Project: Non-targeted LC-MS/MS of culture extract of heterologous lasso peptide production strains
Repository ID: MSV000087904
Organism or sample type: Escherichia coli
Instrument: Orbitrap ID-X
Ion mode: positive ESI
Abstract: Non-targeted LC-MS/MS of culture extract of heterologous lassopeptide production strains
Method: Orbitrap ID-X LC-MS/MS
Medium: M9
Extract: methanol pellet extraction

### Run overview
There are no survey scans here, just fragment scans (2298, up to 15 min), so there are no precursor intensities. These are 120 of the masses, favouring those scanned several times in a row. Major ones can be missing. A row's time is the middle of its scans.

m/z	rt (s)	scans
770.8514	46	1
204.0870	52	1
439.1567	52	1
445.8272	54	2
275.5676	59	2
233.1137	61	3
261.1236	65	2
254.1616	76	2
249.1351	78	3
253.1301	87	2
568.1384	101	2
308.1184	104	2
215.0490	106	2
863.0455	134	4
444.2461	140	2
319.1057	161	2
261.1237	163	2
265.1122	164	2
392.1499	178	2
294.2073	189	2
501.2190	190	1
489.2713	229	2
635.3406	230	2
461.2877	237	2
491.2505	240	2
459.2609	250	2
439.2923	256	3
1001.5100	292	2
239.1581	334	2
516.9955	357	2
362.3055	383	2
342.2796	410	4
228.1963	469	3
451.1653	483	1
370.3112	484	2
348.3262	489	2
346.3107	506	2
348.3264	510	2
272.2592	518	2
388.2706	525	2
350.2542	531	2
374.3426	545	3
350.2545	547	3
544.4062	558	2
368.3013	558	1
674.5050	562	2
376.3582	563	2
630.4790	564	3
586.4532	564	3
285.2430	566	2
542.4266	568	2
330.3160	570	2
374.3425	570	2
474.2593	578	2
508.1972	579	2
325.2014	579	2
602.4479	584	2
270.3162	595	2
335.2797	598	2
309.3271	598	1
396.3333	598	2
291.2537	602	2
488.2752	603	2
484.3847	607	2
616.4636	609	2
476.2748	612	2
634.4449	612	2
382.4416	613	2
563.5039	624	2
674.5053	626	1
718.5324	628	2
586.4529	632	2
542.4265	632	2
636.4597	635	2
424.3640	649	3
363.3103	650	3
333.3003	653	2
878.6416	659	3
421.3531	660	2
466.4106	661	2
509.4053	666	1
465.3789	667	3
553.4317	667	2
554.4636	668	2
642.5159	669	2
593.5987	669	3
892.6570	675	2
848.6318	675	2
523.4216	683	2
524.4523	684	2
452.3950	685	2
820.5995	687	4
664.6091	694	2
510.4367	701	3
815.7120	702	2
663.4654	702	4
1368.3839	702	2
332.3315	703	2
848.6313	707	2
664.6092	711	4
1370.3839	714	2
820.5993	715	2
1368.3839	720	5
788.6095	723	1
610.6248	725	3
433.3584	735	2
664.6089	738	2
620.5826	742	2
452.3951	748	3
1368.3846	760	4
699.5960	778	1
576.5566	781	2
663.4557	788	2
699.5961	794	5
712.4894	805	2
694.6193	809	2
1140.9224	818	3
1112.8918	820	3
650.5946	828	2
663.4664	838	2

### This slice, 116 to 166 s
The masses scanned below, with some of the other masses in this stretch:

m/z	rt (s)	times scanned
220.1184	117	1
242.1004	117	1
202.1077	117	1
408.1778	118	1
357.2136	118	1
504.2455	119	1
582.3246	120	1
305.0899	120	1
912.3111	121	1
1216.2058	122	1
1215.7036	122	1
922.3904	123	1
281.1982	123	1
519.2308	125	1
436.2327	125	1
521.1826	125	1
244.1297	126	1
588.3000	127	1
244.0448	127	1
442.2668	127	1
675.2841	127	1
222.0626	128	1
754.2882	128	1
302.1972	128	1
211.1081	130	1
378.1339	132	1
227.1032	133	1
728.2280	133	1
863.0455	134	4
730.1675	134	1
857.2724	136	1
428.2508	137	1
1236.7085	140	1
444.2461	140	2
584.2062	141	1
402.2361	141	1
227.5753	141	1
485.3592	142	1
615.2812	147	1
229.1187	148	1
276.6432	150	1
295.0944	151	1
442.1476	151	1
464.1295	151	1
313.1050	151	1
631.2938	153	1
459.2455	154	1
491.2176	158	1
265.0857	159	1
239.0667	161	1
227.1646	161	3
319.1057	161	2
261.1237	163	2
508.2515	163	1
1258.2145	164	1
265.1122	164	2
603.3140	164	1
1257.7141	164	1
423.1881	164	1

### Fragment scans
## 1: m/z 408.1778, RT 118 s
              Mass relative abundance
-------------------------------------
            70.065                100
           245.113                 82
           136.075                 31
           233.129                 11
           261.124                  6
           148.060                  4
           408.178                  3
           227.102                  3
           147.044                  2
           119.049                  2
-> [M+H]+ of C19H25N3O7; probably Tyr-Pro-Glu, NC(Cc1ccc(O)cc1)C(=O)N1CCCC1C(=O)NC(CCC(=O)O)C(=O)O or a near isomer.
Assigned peaks: 70.065 C4H8N+ | 136.075 C8H10NO+ | 148.060 C5H10NO4+ | 233.129 C13H17N2O2+ | 245.113 C10H17N2O5+ | 261.124 C14H17N2O3+ | 408.178 precursor

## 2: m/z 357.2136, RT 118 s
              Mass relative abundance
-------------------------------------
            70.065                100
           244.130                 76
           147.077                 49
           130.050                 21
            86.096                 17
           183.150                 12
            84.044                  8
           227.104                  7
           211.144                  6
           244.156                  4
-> C16H29N4O5+; most likely C16H28N4O5 as [M+H]+. No structure assigned.
Assigned peaks: 70.065 C4H8N+ | 84.044 C4H6NO+ | 86.096 C5H12N+ | 130.050 C5H8NO3+ | 147.077 C5H11N2O3+ | 183.150 C10H19N2O+ | 211.144 C11H19N2O2+
Chance of each structure for C16H28N4O5 [M+H]+: Leu-Pro-Gln, CC(C)CC(N)C(=O)N1CCCC1C(=O)NC(CCC(N)=O)C(=O)O 0.24 | Ile-Pro-Gln, CCC(C)C(N)C(=O)N1CCCC1C(=O)NC(CCC(N)=O)C(=O)O 0.15 | not listed 0.61

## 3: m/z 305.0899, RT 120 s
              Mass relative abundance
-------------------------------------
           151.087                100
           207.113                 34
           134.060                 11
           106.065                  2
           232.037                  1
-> Mass differences fit H3PO4 to 207.113. Ranked ion formulas (unconfirmed): C11H18N2O6P+ 0.68. Top candidate: [M+H]+ of C11H17N2O6P. If C11H18N2O6P+: assigned product ions: 207.113 C11H15N2O2+, 151.087 C8H11N2O+, 134.060 C8H8NO+. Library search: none.

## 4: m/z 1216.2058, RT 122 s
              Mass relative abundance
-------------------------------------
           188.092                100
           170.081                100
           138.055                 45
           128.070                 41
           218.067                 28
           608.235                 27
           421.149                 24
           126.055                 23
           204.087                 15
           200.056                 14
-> Fragments with one fitting formula: 170.081 C8H12NO3+, 138.055 C7H8NO2+, 128.070 C6H10NO2+, 126.055 C6H8NO2+. No confident formula. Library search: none.

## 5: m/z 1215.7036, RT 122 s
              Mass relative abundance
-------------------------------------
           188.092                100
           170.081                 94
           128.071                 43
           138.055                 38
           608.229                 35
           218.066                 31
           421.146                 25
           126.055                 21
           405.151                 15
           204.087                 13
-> Fragments with one fitting formula: 170.081 C8H12NO3+, 138.055 C7H8NO2+, 128.071 C6H10NO2+, 126.055 C6H8NO2+. No confident formula. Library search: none.

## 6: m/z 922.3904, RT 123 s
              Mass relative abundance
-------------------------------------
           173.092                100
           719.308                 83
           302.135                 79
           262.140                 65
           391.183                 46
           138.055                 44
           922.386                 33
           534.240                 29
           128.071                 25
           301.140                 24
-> Level 3: C37H59N7O20 | [M+H]+ | (NAG)(anNAM)-AemA or isomer | CC(=O)NC1C(OC2C3COC(O3)C(NC(C)=O)C2OC(C)C(=O)NC(C)C(=O)NC(CCC(=O)NC(CCCC(N)C(=O)O)C(=O)NC(C)C(=O)O)C(=O)O)OC(CO)C(O)C1O.
Assigned peaks: 128.071 C6H10NO2+ | 138.055 C7H8NO2+ | 173.092 C7H13N2O3+ | 922.386 precursor

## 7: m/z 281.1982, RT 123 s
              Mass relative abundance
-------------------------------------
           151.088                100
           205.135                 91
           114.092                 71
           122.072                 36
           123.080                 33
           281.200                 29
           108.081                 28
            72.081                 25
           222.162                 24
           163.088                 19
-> C14H25N4O2+; most likely C14H24N4O2 as [M+H]+. No structure assigned.
Assigned peaks: 72.081 C4H10N+ | 108.081 C7H10N+ | 114.092 C6H12NO+ | 122.072 C6H8N3+ | 123.080 C8H11O+ | 281.200 precursor

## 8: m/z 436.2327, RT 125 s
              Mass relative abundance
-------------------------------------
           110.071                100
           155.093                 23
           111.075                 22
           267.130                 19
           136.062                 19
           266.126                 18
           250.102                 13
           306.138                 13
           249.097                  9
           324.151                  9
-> Ion formula probably C19H30N7O5+.
Assigned peaks: 110.071 C5H8N3+ | 136.062 C5H6N5+ | 155.093 C6H11N4O+ | 266.126 C13H18N2O4+•

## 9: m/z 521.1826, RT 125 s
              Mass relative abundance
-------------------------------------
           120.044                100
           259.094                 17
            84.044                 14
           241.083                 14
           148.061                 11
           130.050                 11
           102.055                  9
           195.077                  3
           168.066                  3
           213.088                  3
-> Fragments with one fitting formula: 148.061 C5H10NO4+, 130.050 C5H8NO3+, 102.055 C4H8NO2+, 84.044 C4H6NO+. No confident formula. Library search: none.

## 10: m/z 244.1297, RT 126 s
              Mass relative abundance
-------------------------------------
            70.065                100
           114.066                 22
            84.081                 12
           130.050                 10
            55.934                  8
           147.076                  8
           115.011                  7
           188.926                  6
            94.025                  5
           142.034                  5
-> Ion formula probably C10H18N3O4+.
Assigned peaks: 70.065 C4H8N+ | 84.081 C5H10N+ | 114.066 C4H8N3O+ | 130.050 C5H8NO3+ | 147.076 C5H11N2O3+ (C5H7NO lost)
Chance of each structure for C10H17N3O4 [M+H]+: Pro-Gln, NC(=O)CCC(NC(=O)C1CCCN1)C(=O)O 0.20 | Prolyl-Gamma-glutamate, NC(CCC(=O)NC(=O)C1CCCN1)C(=O)O 0.14 | not listed 0.66

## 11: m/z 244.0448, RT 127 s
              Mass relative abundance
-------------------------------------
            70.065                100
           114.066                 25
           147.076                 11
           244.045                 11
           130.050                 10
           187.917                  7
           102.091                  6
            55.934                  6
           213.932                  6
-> Ion formula C8H7N5NaO3+; adduct and structure open. This ion alone may not settle the call. Some main peaks are unassigned, so the spectrum may be mixed.

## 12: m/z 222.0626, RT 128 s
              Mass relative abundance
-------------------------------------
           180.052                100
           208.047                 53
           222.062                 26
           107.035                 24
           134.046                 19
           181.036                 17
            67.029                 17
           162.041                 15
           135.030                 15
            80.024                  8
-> [M+H]+ of C8H7N5O3; a weak lead is COC(=O)c1cnc2nc(N)[nH]c(=O)c2n1 or something close to it.
Assigned peaks: 67.029 C3H3N2+ | 80.024 C3H2N3+ | 107.035 C4H3N4+ | 134.046 C5H4N5+ (C3H4O3 lost) | 135.030 C5H3N4O+ (C3H5NO2 lost) | 162.041 C6H4N5O+ (C2H4O2 lost) | 180.052 C6H6N5O2+ (C2H2O lost) | 181.036 C6H5N4O3+ (C2H3N lost) | 208.047 C7H6N5O3+ (CH2 lost) | 222.062 precursor
Chance of each structure for C8H7N5O3 [M+H]+: COC(=O)c1cnc2nc(N)[nH]c(=O)c2n1 0.33 | not listed 0.67

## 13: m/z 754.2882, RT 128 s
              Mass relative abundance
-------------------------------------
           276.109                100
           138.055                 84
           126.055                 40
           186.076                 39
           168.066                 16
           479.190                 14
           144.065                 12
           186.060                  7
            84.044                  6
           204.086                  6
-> Ion formula C30H48N3O19+; adduct and structure open.
Assigned peaks: 84.044 C4H6NO+ | 126.055 C6H8NO2+ | 138.055 C7H8NO2+ | 144.065 C6H10NO3+ | 168.066 C8H10NO3+ | 186.060 C4H12NO7+ | 186.076 C8H12NO4+ | 204.086 C8H14NO5+ | 479.190 C24H31O10+

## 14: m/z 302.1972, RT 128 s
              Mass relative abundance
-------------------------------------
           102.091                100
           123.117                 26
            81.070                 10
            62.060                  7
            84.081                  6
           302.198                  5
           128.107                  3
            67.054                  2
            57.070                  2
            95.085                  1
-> Tentatively CC1(C)CC(OC(=O)CCC(=O)O)CC(C)(C)N1CCO (C15H27NO5, [M+H]+).
Assigned peaks: 62.060 C2H8NO+ | 81.070 C6H9+ | 84.081 C5H10N+ | 102.091 C5H12NO+ | 123.117 C9H15+ | 302.198 precursor
Chance of each structure for C15H27NO5 [M+H]+: CC1(C)CC(OC(=O)CCC(=O)O)CC(C)(C)N1CCO 0.65 | CC1(C)CC(O)CC(C)(C)N1CCOC(=O)CCC(=O)O 0.05 | CCON1C(C)(C)CC(OC(=O)CCC(=O)O)CC1(C)C 0.04 | CC(O)N1C(C)(C)CC(OC(=O)CCC(=O)O)CC1(C)C 0.03 | not listed 0.23

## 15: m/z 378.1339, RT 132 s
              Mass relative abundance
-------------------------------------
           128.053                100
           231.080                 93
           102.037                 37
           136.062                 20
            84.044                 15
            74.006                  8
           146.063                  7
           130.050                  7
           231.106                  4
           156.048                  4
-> Ion formula probably C14H24N3O7S+.
Assigned peaks: 74.006 C2H4NS+ | 84.044 C4H6NO+ | 102.037 C4H8NS+ | 128.053 C6H10NS+ | 130.050 C5H8NO3+ | 146.063 C6H12NOS+ | 231.080 C9H15N2O3S+
Chance of each structure for C14H23N3O7S [M+H]+: NC(CCC(=O)NC(CSCC=CCO)C(=O)NCC(=O)O)C(=O)O 0.34 | not listed 0.66

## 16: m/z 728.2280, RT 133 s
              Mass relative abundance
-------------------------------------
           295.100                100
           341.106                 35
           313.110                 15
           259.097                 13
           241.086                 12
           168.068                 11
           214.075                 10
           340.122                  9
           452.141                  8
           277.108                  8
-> C30H34N9O13+; most likely C30H33N9O13 as [M+H]+. No structure assigned. Class: Carboxylic acids and derivatives.
Assigned peaks: 168.068 C11H8N2+• | 241.086 C15H13O3+ | 277.108 C16H13N4O+ | 295.100 C7H15N6O7+ | 313.110 C7H17N6O8+ | 341.106 C8H17N6O9+
Chance of each structure for C30H33N9O13 [M+H]+: Nc1nc2ncc(CN(C=O)c3ccc(C(=O)NC(CCC(=O)NC(CCC(=O)NC(CCC(=O)O)C(=O)O)C(=O)O)C(=O)O)cc3)nc2c(=O)[nH]1 0.15 | not listed 0.85

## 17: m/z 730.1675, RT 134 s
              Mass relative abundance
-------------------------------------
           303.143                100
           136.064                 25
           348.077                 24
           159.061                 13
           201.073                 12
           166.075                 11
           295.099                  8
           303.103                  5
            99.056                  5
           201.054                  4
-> [M+H]+ of C23H37N7O14P2S, probably 3'-dephospho-acetyl-coenzyme A, CC(=O)SCCNC(=O)CCNC(=O)C(O)C(C)(C)COP(=O)(O)OP(=O)(O)OCC1OC(n2cnc3c(N)ncnc32)C(O)C1O. Class: Fatty Acyls.
Chance of each structure for C23H37N7O14P2S [M+H]+: 3'-dephospho-acetyl-coenzyme A, CC(=O)SCCNC(=O)CCNC(=O)C(O)C(C)(C)COP(=O)(O)OP(=O)(O)OCC1OC(n2cnc3c(N)ncnc32)C(O)C1O 0.70 | not listed 0.30

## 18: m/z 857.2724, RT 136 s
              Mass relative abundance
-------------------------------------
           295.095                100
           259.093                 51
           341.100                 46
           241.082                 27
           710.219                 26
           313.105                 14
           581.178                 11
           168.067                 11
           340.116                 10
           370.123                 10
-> No confident formula. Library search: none.

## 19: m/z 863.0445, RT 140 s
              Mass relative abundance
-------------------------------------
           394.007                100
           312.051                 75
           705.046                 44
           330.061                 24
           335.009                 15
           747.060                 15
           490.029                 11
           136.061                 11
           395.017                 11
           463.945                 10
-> Fragments with one fitting formula: 136.061 C5H6N5+. No confident formula. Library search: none.

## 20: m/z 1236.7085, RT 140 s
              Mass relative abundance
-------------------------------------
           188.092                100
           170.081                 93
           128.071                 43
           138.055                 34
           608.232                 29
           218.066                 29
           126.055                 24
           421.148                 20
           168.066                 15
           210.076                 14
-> Fragments with one fitting formula: 170.081 C8H12NO3+, 168.066 C8H10NO3+, 138.055 C7H8NO2+, 128.071 C6H10NO2+, 126.055 C6H8NO2+. No confident formula. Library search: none.

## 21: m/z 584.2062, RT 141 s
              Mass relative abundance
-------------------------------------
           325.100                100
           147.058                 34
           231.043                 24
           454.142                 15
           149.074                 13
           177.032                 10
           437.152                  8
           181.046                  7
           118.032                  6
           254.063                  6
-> Ion formula probably C21H38N5O10S2+.
Assigned peaks: 118.032 C4H8NOS+ | 147.058 C5H11N2OS+ | 149.074 C5H13N2OS+ | 177.032 C5H9N2O3S+ | 454.142 C15H28N5O7S2+

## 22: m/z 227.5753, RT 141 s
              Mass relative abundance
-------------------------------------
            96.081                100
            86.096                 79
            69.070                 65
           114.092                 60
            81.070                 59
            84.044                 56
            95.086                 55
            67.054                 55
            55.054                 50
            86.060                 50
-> No confident formula. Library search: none.

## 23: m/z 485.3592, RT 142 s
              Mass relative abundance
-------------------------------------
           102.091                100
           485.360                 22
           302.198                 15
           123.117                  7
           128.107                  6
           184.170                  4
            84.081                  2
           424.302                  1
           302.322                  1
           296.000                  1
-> [M+H]+ of C26H48N2O6, probably CC1(C)CC(OC(=O)CCC(=O)OC2CC(C)(C)N(CCO)C(C)(C)C2)CC(C)(C)N1CCO.
Assigned peaks: 102.091 C5H12NO+ | 123.117 C9H15+ | 128.107 C7H14NO+ | 485.360 precursor
Chance of each structure for C26H48N2O6 [M+H]+: CC1(C)CC(OC(=O)CCC(=O)OC2CC(C)(C)N(CCO)C(C)(C)C2)CC(C)(C)N1CCO 0.72 | CCON1C(C)(C)CC(OC(=O)CCC(=O)OC2CC(C)(C)N(OCC)C(C)(C)C2)CC1(C)C 0.04 | not listed 0.24

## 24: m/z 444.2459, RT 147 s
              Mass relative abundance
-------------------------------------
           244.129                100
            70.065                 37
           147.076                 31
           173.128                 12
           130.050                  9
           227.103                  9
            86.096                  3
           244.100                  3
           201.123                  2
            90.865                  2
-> C19H34N5O7+; most likely C19H33N5O7 as [M+H]+. No structure assigned.
Assigned peaks: 70.065 C4H8N+ | 130.050 C5H8NO3+ | 147.076 C5H11N2O3+ | 173.128 C8H17N2O2+ | 227.103 C10H15N2O4+ | 244.129 C10H18N3O4+

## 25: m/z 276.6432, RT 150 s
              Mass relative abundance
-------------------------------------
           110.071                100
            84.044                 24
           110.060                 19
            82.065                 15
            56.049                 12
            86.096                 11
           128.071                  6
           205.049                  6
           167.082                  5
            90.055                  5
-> Fragments with one fitting formula: 56.049 C3H6N+. No confident formula. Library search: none.

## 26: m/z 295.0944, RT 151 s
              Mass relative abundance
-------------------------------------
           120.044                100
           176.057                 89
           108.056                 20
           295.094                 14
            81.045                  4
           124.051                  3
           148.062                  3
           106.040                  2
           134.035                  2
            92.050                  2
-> Ion formula C14H11N6O2+; adduct and structure open.
Assigned peaks: 108.056 C5H6N3+ | 120.044 C7H6NO+ | 176.057 C7H6N5O+ | 295.094 precursor

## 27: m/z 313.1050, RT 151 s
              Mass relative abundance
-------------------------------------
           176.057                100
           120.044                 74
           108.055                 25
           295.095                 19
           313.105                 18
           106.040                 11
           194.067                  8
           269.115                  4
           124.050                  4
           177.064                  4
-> [M+H]+, C14H12N6O3, Nc1nc(=O)c2nc(CNc3ccc(C(=O)O)cc3)cnc2[nH]1, Pteroic acid [level 2].
Assigned peaks: 106.040 C5H4N3+ | 108.055 C5H6N3+ | 120.044 C7H6NO+ | 176.057 C7H6N5O+ (piece *Cc1cnc2[nH]c(N)nc(=O)c2n1) | 194.067 C7H8N5O2+ | 269.115 C13H13N6O+ (CO2 lost) | 313.105 precursor

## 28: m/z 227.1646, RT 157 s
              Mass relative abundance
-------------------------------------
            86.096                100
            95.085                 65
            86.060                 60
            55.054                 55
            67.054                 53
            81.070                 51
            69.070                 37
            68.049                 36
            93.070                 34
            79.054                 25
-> Fragments with one fitting formula: 95.085 C7H11+, 93.070 C7H9+, 81.070 C6H9+, 79.054 C6H7+, 69.070 C5H9+, 67.054 C5H7+, 55.054 C4H7+. No confident formula. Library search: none.

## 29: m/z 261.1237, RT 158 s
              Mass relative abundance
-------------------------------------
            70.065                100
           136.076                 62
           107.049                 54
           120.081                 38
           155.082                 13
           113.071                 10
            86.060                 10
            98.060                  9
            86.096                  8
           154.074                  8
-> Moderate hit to cyclo(tyrosyl-prolyl), c1cc(CC2N=C(O)C3CCCN3C2=O)ccc1O; C14H16N2O3 as [M+H]+. The formula is firmer than the structure.
Assigned peaks: 70.065 C4H8N+ | 98.060 C5H8NO+ | 107.049 C7H7O+ | 113.071 C5H9N2O+ | 136.076 C8H10NO+ | 155.082 C7H11N2O2+

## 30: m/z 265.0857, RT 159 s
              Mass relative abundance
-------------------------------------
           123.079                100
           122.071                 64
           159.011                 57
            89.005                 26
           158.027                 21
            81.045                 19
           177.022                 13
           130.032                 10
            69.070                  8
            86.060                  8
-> Fragments with one fitting formula: 122.071 C6H8N3+, 86.060 C4H8NO+, 81.045 C4H5N2+, 69.070 C5H9+. No confident formula. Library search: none.

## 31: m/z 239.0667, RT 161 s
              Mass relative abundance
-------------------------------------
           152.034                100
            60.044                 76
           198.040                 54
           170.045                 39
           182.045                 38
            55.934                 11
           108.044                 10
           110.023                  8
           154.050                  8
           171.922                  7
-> Ion formula probably C10H11N2O5+.
Assigned peaks: 60.044 C2H6NO+ | 108.044 C6H6NO+ | 110.023 C5H4NO2+ | 152.034 C7H6NO3+ (C3H5NO2 lost) | 154.050 C7H8NO3+ (C3H3NO2 lost) | 170.045 C7H8NO4+ (C3H3NO lost) | 182.045 C8H8NO4+ (C2H3NO lost) | 198.040 C8H8NO5+ (C2H3N lost)

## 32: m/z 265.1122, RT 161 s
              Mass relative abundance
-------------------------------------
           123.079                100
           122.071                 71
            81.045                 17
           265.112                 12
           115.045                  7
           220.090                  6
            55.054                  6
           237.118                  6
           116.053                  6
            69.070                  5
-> Ion formula C12H17N4OS+; adduct and structure open.
Assigned peaks: 55.054 C4H7+ | 69.070 C5H9+ | 81.045 C4H5N2+ | 116.053 C5H10NS+ | 122.071 C6H8N3+ | 123.079 C6H9N3+• | 220.090 C11H14N3S+ (CH3NO lost) | 265.112 precursor

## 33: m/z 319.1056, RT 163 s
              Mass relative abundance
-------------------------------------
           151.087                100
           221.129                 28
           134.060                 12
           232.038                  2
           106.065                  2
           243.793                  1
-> Mass differences fit H3PO4 to 221.129. Ranked ion formulas (unconfirmed): C12H20N2O6P+ 0.51. Top candidate: [M+H]+ of C12H19N2O6P. If C12H20N2O6P+: assigned product ions: 221.129 C12H17N2O2+, 151.087 C8H11N2O+, 134.060 C8H8NO+. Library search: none.

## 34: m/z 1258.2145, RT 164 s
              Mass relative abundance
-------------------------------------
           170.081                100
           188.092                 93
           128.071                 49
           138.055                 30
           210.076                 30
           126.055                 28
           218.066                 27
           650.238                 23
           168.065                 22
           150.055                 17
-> Fragments with one fitting formula: 170.081 C8H12NO3+, 168.065 C8H10NO3+, 138.055 C7H8NO2+, 128.071 C6H10NO2+, 126.055 C6H8NO2+. No confident formula. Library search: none.

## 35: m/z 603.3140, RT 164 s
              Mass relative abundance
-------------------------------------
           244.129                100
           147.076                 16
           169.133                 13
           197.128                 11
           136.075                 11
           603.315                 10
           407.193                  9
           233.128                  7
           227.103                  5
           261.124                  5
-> [M+H]+ of C29H42N6O8; probably CC(C)C(N)C(=O)N1CCCC1C(=O)NC(Cc1ccc(O)cc1)C(=O)N1CCCC1C(=O)NC(CCC(N)=O)C(=O)O or a near isomer.
Assigned peaks: 136.075 C8H10NO+ | 147.076 C5H11N2O3+ | 169.133 C9H17N2O+ | 197.128 C10H17N2O2+ | 227.103 C10H15N2O4+ | 233.128 C13H17N2O2+ | 244.129 C10H18N3O4+ | 261.124 C14H17N2O3+ | 407.193 C19H27N4O6+ | 603.315 precursor

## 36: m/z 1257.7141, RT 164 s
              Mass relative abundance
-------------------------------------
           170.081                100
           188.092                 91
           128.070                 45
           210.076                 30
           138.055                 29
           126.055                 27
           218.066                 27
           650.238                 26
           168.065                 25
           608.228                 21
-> Fragments with one fitting formula: 170.081 C8H12NO3+, 168.065 C8H10NO3+, 138.055 C7H8NO2+, 128.070 C6H10NO2+, 126.055 C6H8NO2+. No confident formula. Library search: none.

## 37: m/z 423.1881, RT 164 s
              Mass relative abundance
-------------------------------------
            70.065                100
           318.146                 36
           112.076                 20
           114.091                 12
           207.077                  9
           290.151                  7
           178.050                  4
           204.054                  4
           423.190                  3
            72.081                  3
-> Fragments with one fitting formula: 114.091 C6H12NO+, 112.076 C6H10NO+, 70.065 C4H8N+. Possible markers: 70.065 (proline immonium). Ranked ion formulas (unconfirmed): C19H27N4O7+ 0.27. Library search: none.

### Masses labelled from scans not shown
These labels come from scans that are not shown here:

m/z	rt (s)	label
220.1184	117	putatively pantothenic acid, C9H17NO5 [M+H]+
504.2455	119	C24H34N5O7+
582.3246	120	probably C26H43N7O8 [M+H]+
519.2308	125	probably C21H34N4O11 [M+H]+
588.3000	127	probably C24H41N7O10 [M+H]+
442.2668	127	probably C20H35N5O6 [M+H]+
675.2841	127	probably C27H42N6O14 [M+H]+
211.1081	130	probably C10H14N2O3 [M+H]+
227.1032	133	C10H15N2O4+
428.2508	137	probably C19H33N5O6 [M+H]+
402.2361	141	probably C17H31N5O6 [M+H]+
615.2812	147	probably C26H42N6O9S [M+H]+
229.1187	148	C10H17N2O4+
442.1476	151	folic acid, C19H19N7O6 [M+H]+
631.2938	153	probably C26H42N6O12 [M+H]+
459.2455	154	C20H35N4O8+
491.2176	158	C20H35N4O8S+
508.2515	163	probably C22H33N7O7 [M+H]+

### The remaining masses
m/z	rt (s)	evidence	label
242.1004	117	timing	probably [M+Na]+ of the molecule that gives 220.1184 (putatively pantothenic acid)
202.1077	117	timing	probably [M+H-H2O]+ of the molecule that gives 220.1184 (putatively pantothenic acid)
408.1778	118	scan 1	likely Tyr-Pro-Glu or an isomer, C19H25N3O7 [M+H]+
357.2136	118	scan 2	probably C16H28N4O5 [M+H]+
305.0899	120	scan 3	unassigned
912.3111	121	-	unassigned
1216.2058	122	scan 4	unassigned
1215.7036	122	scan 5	unassigned
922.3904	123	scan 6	tentatively (NAG)(anNAM)-AemA or an isomer, C37H59N7O20 [M+H]+
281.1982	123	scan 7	probably C14H24N4O2 [M+H]+
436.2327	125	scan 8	tentatively C19H30N7O5+
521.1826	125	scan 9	unassigned
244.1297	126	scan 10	tentatively C10H18N3O4+
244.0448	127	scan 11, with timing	probably [M+Na]+ of the molecule that gives 222.0626 (tentatively COC(=O)c1cnc2nc(N)[nH]c(=O)c2n1 or an isomer)
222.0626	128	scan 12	tentatively COC(=O)c1cnc2nc(N)[nH]c(=O)c2n1 or an isomer, C8H7N5O3 [M+H]+
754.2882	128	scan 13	C30H48N3O19+
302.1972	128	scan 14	tentatively CC1(C)CC(OC(=O)CCC(=O)O)CC(C)(C)N1CCO, C15H27NO5 [M+H]+, usually a lab contaminant
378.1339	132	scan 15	tentatively C14H24N3O7S+
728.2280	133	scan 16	probably C30H33N9O13 [M+H]+
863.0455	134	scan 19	unassigned
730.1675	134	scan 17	likely 3'-dephospho-acetyl-coenzyme A, C23H37N7O14P2S [M+H]+
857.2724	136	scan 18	unassigned
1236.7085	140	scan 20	unassigned
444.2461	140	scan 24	probably C19H33N5O7 [M+H]+
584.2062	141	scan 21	tentatively C21H38N5O10S2+
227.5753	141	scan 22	unassigned
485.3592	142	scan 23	likely CC1(C)CC(OC(=O)CCC(=O)OC2CC(C)(C)N(CCO)C(C)(C)C2)CC(C)(C)N1CCO, C26H48N2O6 [M+H]+, usually a lab contaminant
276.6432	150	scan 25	unassigned
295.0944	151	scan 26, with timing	probably [M+H-H2O]+ of the molecule that gives 313.1050 (putatively Pteroic acid)
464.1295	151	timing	probably [M+Na]+ of the molecule that gives 442.1476 (folic acid)
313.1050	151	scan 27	putatively Pteroic acid, C14H12N6O3 [M+H]+
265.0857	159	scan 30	unassigned
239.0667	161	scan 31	tentatively C10H11N2O5+
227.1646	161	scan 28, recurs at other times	unassigned (perhaps background, or a peak's tail)
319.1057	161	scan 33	unassigned
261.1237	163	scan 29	tentatively cyclo(tyrosyl-prolyl) or an isomer, C14H16N2O3 [M+H]+
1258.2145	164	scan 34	unassigned
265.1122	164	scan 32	C12H17N4OS+
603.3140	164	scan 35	likely CC(C)C(N)C(=O)N1CCCC1C(=O)NC(Cc1ccc(O)cc1)C(=O)N1CCCC1C(=O)NC(CCC(N)=O)C(=O)O or an isomer, C29H42N6O8 [M+H]+
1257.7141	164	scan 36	unassigned
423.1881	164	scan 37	unassigned

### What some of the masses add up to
- At 117 s, 3 masses probably come from one molecule, putatively pantothenic acid (C9H17NO5): 220.1184 [M+H]+, 242.1004 [M+Na]+ and 202.1077 [M+H-H2O]+.
- At 128 s, 2 masses probably come from one molecule, tentatively COC(=O)c1cnc2nc(N)[nH]c(=O)c2n1 or an isomer (C8H7N5O3): 222.0626 [M+H]+ and 244.0448 [M+Na]+.
- At 151 s, 2 masses probably come from one molecule, folic acid (C19H19N7O6): 442.1476 [M+H]+ and 464.1295 [M+Na]+.
- At 151 s, 2 masses probably come from one molecule, putatively Pteroic acid (C14H12N6O3): 313.1050 [M+H]+ and 295.0944 [M+H-H2O]+.